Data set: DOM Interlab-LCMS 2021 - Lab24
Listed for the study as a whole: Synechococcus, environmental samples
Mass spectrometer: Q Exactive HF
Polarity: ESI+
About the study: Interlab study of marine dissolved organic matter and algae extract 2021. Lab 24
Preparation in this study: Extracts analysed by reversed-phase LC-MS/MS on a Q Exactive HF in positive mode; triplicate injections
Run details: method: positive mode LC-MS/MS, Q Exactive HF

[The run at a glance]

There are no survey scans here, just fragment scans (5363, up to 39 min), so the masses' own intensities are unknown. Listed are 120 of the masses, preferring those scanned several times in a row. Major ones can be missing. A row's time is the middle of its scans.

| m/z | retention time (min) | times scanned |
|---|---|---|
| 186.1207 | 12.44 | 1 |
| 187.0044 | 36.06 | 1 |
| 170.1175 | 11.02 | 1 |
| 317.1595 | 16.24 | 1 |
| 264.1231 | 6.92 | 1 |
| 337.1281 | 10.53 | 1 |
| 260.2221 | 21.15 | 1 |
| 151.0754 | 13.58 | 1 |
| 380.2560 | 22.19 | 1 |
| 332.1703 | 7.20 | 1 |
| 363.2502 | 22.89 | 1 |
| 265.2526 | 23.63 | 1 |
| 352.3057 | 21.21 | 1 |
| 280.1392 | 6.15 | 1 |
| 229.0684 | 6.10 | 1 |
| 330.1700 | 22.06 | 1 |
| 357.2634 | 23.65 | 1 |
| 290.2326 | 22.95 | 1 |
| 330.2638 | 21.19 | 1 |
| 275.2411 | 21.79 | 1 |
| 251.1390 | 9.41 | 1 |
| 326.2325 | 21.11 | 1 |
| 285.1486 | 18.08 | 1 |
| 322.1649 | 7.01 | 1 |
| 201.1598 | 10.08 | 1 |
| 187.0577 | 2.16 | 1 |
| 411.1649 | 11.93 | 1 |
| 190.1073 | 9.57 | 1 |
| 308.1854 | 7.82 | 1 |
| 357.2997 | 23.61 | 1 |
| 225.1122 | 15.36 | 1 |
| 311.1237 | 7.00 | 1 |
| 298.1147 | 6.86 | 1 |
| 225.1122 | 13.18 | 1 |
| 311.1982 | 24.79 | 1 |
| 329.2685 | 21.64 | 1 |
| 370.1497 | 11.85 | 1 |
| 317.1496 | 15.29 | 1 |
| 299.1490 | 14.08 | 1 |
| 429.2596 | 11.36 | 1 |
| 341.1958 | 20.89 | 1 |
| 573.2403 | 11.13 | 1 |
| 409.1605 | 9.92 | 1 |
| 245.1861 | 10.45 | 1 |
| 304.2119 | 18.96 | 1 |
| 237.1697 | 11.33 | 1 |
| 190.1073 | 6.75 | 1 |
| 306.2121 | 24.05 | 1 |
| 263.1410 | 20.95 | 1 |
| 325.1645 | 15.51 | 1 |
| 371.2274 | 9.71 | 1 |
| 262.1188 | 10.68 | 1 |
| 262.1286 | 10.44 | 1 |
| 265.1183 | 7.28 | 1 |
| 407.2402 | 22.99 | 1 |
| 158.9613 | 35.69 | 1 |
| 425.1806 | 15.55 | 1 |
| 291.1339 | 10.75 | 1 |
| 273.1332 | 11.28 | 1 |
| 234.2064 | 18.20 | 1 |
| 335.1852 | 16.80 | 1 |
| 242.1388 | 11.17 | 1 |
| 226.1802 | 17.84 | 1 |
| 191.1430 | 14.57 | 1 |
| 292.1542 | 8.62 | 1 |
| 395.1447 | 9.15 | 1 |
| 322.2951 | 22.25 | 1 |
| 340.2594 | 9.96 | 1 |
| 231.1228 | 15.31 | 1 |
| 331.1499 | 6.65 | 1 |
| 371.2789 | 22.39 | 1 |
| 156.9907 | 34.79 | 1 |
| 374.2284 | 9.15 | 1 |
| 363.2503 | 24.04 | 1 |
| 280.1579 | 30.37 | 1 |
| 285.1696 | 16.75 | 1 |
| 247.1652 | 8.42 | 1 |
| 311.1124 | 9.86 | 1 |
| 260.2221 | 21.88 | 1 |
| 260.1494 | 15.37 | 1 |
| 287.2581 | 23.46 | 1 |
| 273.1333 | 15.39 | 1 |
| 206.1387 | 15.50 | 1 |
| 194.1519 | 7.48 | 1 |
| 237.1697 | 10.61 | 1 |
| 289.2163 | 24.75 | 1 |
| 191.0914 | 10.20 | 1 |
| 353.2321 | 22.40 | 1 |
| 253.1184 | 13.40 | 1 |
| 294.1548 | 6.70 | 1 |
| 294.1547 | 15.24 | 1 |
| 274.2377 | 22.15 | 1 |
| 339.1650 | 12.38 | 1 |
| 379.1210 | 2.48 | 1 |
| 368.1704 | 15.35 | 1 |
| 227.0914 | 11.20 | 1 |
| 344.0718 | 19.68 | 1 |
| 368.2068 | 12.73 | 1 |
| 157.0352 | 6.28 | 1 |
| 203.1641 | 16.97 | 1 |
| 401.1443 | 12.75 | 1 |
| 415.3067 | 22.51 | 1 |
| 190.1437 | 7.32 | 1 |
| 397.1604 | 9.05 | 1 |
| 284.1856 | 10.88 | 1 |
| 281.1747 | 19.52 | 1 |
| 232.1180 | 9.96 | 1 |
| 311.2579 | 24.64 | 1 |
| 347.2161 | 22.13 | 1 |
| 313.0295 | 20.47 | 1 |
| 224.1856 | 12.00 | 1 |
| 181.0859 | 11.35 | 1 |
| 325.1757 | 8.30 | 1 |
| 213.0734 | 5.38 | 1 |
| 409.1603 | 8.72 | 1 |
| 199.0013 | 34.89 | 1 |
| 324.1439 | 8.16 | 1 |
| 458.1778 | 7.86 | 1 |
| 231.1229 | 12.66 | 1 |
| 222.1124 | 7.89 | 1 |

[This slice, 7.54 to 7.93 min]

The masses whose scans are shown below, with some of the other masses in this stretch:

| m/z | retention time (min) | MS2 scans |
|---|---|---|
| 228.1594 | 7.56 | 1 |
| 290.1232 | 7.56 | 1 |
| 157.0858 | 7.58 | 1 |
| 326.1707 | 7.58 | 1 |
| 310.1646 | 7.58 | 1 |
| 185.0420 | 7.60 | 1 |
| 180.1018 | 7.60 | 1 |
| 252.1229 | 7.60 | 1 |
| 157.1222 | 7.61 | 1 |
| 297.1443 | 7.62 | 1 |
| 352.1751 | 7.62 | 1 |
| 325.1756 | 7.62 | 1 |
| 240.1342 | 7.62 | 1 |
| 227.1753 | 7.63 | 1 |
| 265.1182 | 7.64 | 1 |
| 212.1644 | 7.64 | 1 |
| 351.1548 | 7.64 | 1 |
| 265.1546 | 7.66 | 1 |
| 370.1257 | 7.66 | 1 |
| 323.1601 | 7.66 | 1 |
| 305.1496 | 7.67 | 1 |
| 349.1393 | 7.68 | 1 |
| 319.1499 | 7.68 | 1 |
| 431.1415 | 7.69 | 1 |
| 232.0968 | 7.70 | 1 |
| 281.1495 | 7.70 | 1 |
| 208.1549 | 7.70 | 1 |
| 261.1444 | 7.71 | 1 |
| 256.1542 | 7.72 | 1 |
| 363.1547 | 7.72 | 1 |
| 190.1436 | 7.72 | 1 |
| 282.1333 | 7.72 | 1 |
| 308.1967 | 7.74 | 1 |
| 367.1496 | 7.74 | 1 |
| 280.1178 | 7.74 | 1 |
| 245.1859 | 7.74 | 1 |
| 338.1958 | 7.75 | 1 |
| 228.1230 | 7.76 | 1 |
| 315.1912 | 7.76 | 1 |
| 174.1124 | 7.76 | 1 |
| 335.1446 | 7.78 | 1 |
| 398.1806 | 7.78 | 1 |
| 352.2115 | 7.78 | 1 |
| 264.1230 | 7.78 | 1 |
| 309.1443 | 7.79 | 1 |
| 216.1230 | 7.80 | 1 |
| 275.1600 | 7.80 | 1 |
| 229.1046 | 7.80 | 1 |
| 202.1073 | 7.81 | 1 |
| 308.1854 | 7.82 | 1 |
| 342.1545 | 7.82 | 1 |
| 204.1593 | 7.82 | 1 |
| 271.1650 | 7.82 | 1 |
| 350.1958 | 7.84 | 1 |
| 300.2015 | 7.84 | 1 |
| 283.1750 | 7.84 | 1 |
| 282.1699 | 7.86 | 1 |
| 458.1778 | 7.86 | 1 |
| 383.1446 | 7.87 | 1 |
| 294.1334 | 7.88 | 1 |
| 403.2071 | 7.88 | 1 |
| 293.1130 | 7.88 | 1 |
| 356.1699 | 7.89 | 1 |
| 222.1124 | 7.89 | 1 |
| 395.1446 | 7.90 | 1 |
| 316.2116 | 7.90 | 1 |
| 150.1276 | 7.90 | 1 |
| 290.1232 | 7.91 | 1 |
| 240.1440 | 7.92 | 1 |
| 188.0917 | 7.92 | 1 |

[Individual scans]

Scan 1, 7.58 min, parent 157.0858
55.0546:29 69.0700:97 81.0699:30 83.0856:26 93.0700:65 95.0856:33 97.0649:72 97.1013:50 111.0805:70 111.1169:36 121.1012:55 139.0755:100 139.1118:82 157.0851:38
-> C8H13O3+; most likely C8H12O3 as [M+H]+. No structure assigned.
Peak formulas, by exact mass: 55.0546: C4H7+; 69.0700: C5H9+ (loss of C3H4O3); 81.0699: C6H9+ (loss of C2H4O3); 83.0856: C6H11+ (loss of C2H2O3); 93.0700: C7H9+ (loss of CH2O2 + H2O); 95.0856: C7H11+ (loss of CH2O3); 97.0649: C6H9O+ (loss of C2H4O2); 111.0805: C7H11O+ (loss of CH2O2); 139.0755: C8H11O2+ (loss of H2O); 157.0851: C8H13O3+ (precursor)

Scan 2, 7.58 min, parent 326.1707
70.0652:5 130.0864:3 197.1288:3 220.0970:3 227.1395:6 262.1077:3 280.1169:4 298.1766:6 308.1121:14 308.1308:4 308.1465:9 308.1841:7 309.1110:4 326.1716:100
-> Best ion formula, uncertain: C15H24N3O5+. Another ion of the same compound would help confirm this.
Peak formulas, by exact mass: 70.0652: C4H8N+; 130.0864: C6H12NO2+; 197.1288: C10H17N2O2+; 220.0970: C12H14NO3+; 227.1395: C11H19N2O3+ (loss of C4H5NO2); 262.1077: C14H16NO4+; 298.1766: C14H24N3O4+ (loss of CO); 326.1716: C15H24N3O5+ (precursor)

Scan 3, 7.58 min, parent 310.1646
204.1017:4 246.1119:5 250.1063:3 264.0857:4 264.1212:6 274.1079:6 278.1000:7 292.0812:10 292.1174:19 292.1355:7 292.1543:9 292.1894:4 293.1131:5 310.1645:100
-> Composition C16H24NO5+; not identified further. Another ion of the same compound would help confirm this.

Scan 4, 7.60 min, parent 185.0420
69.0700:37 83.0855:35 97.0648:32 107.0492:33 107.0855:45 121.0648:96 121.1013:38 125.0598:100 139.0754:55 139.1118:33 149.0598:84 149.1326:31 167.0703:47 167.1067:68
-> Unknown.

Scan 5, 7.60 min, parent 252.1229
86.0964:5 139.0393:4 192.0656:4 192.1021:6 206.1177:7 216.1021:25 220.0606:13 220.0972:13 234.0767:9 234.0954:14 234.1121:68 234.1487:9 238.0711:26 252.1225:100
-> C13H18NO4+; most likely C13H17NO4 as [M+H]+. No structure assigned.
Peak formulas, by exact mass: 86.0964: C5H12N+; 139.0393: C7H7O3+; 192.0656: C10H10NO3+ (loss of C3H8O); 192.1021: C11H14NO2+ (loss of C2H4O2); 206.1177: C12H16NO2+ (loss of CH2O2); 216.1021: C13H14NO2+ (loss of 2 H2O); 220.0972: C12H14NO3+ (loss of CH4O); 234.1121: C13H16NO3+ (loss of H2O); 252.1225: C13H18NO4+ (precursor)

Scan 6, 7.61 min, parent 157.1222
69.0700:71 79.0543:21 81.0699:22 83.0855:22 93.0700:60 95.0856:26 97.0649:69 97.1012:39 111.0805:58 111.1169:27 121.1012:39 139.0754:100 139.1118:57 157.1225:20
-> C9H17O2+; most likely C9H16O2 as [M+H]+. No structure assigned.
Peak formulas, by exact mass: 69.0700: C5H9+ (loss of C4H8O2); 79.0543: C6H7+; 81.0699: C6H9+ (loss of C3H8O2); 83.0855: C6H11+ (loss of C3H6O2); 93.0700: C7H9+; 95.0856: C7H11+ (loss of C2H6O2); 97.0649: C6H9O+ (loss of C3H8O); 97.1012: C7H13+ (loss of C2H4O2); 111.0805: C7H11O+ (loss of C2H6O); 111.1169: C8H15+ (loss of CH2O2); 121.1012: C9H13+ (loss of 2 H2O); 139.1118: C9H15O+ (loss of H2O); 157.1225: C9H17O2+ (precursor)

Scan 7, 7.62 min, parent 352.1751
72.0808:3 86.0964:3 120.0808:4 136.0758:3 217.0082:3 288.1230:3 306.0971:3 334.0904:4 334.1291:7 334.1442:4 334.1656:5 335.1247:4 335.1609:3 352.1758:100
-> Losses from the precursor: H2O to 334.1656. By mass alone: 136.0758 C8H10NO+, 120.0808 C8H10N+, 86.0964 C5H12N+, 72.0808 C4H10N+. Commonly read as 136.0758 (tyrosine immonium), 120.0808 (phenylalanine immonium), 86.0964 (leucine or isoleucine immonium), though other structures fit.

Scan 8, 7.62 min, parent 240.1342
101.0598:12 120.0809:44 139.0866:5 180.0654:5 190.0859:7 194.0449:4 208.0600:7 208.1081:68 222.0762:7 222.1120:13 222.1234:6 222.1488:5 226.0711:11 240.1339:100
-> Best ion formula, uncertain: C11H18N3O3+.
Peak formulas, by exact mass: 101.0598: C5H9O2+; 120.0809: C8H10N+; 139.0866: C7H11N2O+; 180.0654: C9H10NO3+ (loss of C2H8N2); 208.1081: C10H14N3O2+ (loss of CH4O); 222.1234: C11H16N3O2+ (loss of H2O); 240.1339: C11H18N3O3+ (precursor)

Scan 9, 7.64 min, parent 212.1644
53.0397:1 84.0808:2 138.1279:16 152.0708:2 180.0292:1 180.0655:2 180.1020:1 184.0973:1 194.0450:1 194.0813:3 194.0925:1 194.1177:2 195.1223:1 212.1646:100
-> C12H22NO2+; most likely C12H21NO2 as [M+H]+. No structure assigned.
Peak formulas, by exact mass: 84.0808: C5H10N+; 138.1279: C9H16N+ (loss of C3H6O2); 212.1646: C12H22NO2+ (precursor)

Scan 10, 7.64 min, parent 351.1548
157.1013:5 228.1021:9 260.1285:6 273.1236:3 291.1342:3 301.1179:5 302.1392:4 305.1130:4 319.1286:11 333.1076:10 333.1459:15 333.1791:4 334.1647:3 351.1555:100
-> Composition C17H23N2O6+; not identified further. This scan alone may not settle the call.
Peak formulas, by exact mass: 157.1013: C12H13+; 228.1021: C14H14NO2+; 260.1285: C15H18NO3+ (loss of C2H5NO3); 273.1236: C15H17N2O3+ (loss of C2H6O3); 291.1342: C15H19N2O4+ (loss of C2H4O2); 301.1179: C16H17N2O4+; 305.1130: C15H17N2O5+ (loss of C2H6O); 319.1286: C16H19N2O5+ (loss of CH4O); 351.1555: C17H23N2O6+ (precursor)

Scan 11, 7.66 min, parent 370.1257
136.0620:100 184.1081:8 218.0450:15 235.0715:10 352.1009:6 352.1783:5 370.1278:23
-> Best ion formula, uncertain: C16H16N7O4+.
Peak formulas, by exact mass: 136.0620: C5H6N5+; 218.0450: C11H8NO4+; 235.0715: C11H11N2O4+; 370.1278: C16H16N7O4+ (precursor)

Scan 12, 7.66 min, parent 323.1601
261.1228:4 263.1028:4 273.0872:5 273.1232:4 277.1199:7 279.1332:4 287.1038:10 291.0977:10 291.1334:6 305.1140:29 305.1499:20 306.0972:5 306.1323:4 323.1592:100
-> Best ion formula, uncertain: C16H23N2O5+. Another ion of the same compound would help confirm this.

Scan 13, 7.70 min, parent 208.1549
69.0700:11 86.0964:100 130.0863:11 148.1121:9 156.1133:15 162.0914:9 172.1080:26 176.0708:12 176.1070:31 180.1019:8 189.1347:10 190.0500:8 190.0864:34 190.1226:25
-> Best ion formula, uncertain: C9H22NO4+. Another ion of the same compound would help confirm this.

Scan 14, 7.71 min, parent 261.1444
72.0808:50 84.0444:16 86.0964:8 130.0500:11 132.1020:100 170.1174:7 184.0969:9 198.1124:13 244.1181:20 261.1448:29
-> Tentatively gamma-Glutamylleucine, CC(C)CC(NC(=O)CCC(N)C(=O)O)C(=O)O or a related isomer (C11H20N2O5, [M+H]+).
Peak formulas, by exact mass: 72.0808: C4H10N+; 84.0444: C4H6NO+; 86.0964: C5H12N+; 130.0500: C5H8NO3+; 132.1020: C6H14NO2+; 170.1174: C9H16NO2+ (loss of C2H5NO3); 184.0969: C9H14NO3+ (loss of C2H7NO2); 198.1124: C10H16NO3+ (loss of CH5NO2); 244.1181: C11H18NO5+ (loss of NH3); 261.1448: C11H21N2O5+ (precursor)

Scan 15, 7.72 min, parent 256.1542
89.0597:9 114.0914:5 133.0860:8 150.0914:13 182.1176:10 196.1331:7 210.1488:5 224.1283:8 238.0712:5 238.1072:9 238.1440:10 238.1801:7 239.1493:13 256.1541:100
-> Best ion formula, uncertain: C13H22NO4+.
Peak formulas, by exact mass: 89.0597: C4H9O2+; 114.0914: C6H12NO+; 133.0860: C6H13O3+; 150.0914: C9H12NO+; 182.1176: C10H16NO2+ (loss of C3H6O2); 196.1331: C11H18NO2+ (loss of C2H4O2); 210.1488: C12H20NO2+ (loss of CH2O2); 224.1283: C12H18NO3+ (loss of CH4O); 238.1440: C13H20NO3+ (loss of H2O); 256.1541: C13H22NO4+ (precursor)

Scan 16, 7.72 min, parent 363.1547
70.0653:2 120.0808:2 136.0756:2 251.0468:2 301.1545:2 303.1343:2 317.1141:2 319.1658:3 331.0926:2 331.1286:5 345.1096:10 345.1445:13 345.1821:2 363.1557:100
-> Best ion formula, uncertain: C18H23N2O6+.
Peak formulas, by exact mass: 70.0653: C4H8N+; 120.0808: C8H10N+; 136.0756: C8H10NO+; 301.1545: C17H21N2O3+ (loss of CH2O3); 303.1343: C16H19N2O4+ (loss of C2H4O2); 317.1141: C16H17N2O5+ (loss of C2H6O); 319.1658: C17H23N2O4+ (loss of CO2); 331.1286: C17H19N2O5+ (loss of CH4O); 345.1445: C18H21N2O5+ (loss of H2O); 363.1557: C18H23N2O6+ (precursor)

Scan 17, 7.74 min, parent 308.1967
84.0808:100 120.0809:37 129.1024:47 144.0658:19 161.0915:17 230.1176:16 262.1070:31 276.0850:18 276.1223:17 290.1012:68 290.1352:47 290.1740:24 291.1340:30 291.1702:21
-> C16H26N3O3+; most likely C16H25N3O3 as [M+H]+. No structure assigned.

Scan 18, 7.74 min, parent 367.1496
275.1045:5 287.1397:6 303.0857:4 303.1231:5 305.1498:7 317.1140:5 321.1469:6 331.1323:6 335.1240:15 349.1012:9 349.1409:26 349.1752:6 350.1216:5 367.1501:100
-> Composition C17H23N2O7+; not identified further. Another ion of the same compound would help confirm this.

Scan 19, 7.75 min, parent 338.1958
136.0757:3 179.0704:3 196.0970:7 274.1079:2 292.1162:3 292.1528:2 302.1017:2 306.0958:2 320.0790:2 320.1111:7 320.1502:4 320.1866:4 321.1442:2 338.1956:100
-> Best ion formula, uncertain: C18H28NO5+. Another ion of the same compound would help confirm this.

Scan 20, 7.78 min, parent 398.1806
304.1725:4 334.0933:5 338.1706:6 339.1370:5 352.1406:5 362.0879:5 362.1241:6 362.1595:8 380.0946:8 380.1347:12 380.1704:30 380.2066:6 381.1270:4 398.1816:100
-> Losses from the precursor: H2O to 380.1704, 2 H2O to 362.1595.

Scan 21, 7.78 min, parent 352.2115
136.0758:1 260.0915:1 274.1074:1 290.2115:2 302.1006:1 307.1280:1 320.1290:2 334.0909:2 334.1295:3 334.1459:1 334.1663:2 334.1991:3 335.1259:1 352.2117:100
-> Best ion formula, uncertain: C19H30NO5+. Another ion of the same compound would help confirm this.

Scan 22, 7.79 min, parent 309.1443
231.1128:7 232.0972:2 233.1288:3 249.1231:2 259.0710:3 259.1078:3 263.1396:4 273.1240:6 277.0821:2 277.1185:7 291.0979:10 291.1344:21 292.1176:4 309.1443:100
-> Best ion formula, uncertain: C15H21N2O5+.
Peak formulas, by exact mass: 231.1128: C13H15N2O2+ (loss of C2H6O3); 232.0972: C13H14NO3+ (loss of C2H7NO2); 233.1288: C13H17N2O2+ (loss of C2H4O3); 249.1231: C13H17N2O3+ (loss of C2H4O2); 259.1078: C14H15N2O3+; 263.1396: C14H19N2O3+ (loss of CH2O2); 273.1240: C15H17N2O3+ (loss of 2 H2O); 277.1185: C14H17N2O4+ (loss of CH4O); 291.1344: C15H19N2O4+ (loss of H2O); 292.1176: C15H18NO5+ (loss of NH3); 309.1443: C15H21N2O5+ (precursor)

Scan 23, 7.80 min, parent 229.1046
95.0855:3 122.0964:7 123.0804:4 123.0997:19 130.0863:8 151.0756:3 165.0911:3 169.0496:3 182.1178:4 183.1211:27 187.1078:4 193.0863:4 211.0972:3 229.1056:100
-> Best ion formula, uncertain: C9H18NaO5+. This spectrum alone may not be enough to confirm it.

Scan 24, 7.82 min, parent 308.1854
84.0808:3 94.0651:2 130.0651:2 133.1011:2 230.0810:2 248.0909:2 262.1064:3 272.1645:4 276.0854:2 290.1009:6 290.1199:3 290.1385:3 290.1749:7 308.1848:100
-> Best ion formula, uncertain: C17H26NO4+.

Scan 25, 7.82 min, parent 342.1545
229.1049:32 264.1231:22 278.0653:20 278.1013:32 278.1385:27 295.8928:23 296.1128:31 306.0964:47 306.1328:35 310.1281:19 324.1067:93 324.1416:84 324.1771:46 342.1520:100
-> Best ion formula, uncertain: C16H24NO7+. Another ion of the same compound would help confirm this.

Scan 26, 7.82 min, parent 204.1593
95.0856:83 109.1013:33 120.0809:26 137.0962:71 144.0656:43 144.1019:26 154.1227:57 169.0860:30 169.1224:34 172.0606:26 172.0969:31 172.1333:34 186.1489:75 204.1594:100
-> C10H22NO3+; most likely C10H21NO3 as [M+H]+. No structure assigned.
Peak formulas, by exact mass: 95.0856: C7H11+; 109.1013: C8H13+; 120.0809: C8H10N+; 137.0962: C9H13O+; 144.1019: C7H14NO2+ (loss of C3H8O); 154.1227: C9H16NO+; 169.1224: C10H17O2+ (loss of H2O + NH3); 172.1333: C9H18NO2+ (loss of CH4O); 186.1489: C10H20NO2+ (loss of H2O); 204.1594: C10H22NO3+ (precursor)

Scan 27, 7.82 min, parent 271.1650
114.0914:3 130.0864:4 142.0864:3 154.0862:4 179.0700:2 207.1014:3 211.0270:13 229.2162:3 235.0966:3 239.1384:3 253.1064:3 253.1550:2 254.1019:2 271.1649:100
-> Losses from the precursor: H2O to 253.1550, CH4O to 239.1384. By mass alone: 154.0862 C8H12NO2+, 142.0864 C7H12NO2+, 130.0864 C6H12NO2+, 114.0914 C6H12NO+.

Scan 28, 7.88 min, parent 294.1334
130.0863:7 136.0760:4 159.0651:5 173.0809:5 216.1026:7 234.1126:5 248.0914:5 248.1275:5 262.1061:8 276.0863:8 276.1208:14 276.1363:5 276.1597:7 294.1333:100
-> Best ion formula, uncertain: C15H20NO5+.
Peak formulas, by exact mass: 130.0863: C6H12NO2+; 136.0760: C8H10NO+; 159.0651: C7H11O4+; 173.0809: C8H13O4+; 216.1026: C13H14NO2+ (loss of C2H6O3); 234.1126: C13H16NO3+ (loss of C2H4O2); 248.0914: C13H14NO4+ (loss of C2H6O); 248.1275: C14H18NO3+ (loss of CH2O2); 294.1333: C15H20NO5+ (precursor)

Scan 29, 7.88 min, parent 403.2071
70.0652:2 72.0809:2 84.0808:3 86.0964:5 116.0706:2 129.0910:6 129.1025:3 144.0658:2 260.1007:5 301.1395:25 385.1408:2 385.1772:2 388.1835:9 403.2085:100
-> By mass alone: 144.0658 C6H10NO3+, 129.1025 C6H13N2O+, 129.0910 C7H13O2+, 116.0706 C5H10NO2+, 86.0964 C5H12N+, 84.0808 C5H10N+, 72.0809 C4H10N+, 70.0652 C4H8N+. Commonly read as 86.0964 (leucine or isoleucine immonium), though other structures fit. Formula candidates: C18H31N2O8+ 0.40.

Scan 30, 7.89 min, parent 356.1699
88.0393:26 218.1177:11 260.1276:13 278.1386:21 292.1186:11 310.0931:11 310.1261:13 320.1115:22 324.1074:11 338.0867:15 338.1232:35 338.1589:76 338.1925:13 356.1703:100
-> Best ion formula, uncertain: C17H26NO7+.

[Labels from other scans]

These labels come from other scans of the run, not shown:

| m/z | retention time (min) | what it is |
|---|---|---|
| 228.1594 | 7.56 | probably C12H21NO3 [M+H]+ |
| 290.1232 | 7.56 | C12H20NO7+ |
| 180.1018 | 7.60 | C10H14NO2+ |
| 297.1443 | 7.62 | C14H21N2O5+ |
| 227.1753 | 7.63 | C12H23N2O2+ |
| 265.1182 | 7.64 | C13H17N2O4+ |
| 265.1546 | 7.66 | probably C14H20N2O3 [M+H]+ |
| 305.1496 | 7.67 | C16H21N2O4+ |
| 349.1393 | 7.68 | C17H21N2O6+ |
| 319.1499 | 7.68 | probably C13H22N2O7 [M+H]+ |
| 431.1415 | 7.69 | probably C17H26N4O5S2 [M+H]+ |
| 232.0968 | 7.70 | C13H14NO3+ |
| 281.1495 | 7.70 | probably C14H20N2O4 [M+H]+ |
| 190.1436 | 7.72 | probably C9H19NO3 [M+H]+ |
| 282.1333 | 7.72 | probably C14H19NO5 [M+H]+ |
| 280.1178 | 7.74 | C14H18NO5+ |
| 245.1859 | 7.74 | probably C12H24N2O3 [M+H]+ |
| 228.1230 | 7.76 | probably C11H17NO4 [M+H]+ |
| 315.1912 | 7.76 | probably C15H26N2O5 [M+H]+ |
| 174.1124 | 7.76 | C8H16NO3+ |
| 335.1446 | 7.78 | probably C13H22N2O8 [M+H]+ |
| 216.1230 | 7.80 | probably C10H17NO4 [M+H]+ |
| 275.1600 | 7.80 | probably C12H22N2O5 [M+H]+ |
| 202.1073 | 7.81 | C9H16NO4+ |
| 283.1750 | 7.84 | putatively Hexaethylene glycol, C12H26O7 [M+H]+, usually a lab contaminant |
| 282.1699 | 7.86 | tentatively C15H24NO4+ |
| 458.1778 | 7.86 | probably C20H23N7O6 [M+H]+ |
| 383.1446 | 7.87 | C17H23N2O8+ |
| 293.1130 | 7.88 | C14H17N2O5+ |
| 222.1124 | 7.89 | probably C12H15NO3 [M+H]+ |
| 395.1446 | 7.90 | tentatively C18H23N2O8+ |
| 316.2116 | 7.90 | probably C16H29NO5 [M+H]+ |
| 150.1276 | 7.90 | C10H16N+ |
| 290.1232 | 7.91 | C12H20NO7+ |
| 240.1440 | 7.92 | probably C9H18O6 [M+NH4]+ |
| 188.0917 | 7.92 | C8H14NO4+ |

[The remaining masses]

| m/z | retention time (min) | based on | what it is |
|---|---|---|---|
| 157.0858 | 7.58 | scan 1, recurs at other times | probably C8H12O3 [M+H]+ (perhaps background, or a peak's tail) |
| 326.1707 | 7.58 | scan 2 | tentatively C15H24N3O5+ |
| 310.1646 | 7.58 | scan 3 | probably C16H24NO5+ |
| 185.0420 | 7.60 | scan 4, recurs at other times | not assigned (perhaps background, or a peak's tail) |
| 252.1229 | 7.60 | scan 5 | probably C13H17NO4 [M+H]+ |
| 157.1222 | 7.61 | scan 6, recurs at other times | probably C9H16O2 [M+H]+ (perhaps background, or a peak's tail) |
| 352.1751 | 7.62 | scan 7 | not assigned |
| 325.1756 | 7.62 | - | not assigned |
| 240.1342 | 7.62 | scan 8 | tentatively C11H18N3O3+ |
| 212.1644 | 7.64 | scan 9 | probably C12H21NO2 [M+H]+ |
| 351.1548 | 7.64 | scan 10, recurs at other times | probably C17H23N2O6+ (perhaps background, or a peak's tail) |
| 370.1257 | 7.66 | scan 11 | tentatively C16H16N7O4+ |
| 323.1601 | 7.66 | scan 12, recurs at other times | tentatively C16H23N2O5+ (perhaps background, or a peak's tail) |
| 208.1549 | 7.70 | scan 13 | tentatively C9H22NO4+ |
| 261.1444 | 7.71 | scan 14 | tentatively gamma-Glutamylleucine or an isomer, C11H20N2O5 [M+H]+ |
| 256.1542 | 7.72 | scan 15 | tentatively C13H22NO4+ |
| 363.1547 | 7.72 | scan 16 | tentatively C18H23N2O6+ |
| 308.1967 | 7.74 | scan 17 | probably C16H25N3O3 [M+H]+ |
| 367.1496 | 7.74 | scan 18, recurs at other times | probably C17H23N2O7+ (perhaps background, or a peak's tail) |
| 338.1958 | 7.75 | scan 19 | tentatively C18H28NO5+ |
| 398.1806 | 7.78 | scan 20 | not assigned |
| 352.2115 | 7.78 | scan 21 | tentatively C19H30NO5+ |
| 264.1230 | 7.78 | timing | probably [M+H-H2O]+ of the molecule that gives 282.1333 (C14H19NO5) |
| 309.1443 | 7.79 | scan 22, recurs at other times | tentatively C15H21N2O5+ (perhaps background, or a peak's tail) |
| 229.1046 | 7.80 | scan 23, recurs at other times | tentatively C9H18NaO5+ (perhaps background, or a peak's tail) |
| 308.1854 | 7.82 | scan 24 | tentatively C17H26NO4+ |
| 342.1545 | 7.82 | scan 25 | tentatively C16H24NO7+ |
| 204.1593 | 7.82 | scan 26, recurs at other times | probably C10H21NO3 [M+H]+ (perhaps background, or a peak's tail) |
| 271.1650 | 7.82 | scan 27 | not assigned |
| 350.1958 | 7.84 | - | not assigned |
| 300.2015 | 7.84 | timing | probably [M+NH4]+ of the molecule that gives 283.1750 (putatively Hexaethylene glycol), usually a lab contaminant |
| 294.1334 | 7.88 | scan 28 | tentatively C15H20NO5+ |
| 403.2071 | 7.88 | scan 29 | not assigned |
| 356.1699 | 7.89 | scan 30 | tentatively C17H26NO7+ |

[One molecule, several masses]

- At 7.72 min, 2 masses probably come from one molecule, C14H19NO5: 282.1333 [M+H]+ and 264.1230 [M+H-H2O]+.
- At 7.84 min, 2 masses probably come from one molecule, putatively Hexaethylene glycol (C12H26O7), usually a lab contaminant: 283.1750 [M+H]+ and 300.2015 [M+NH4]+.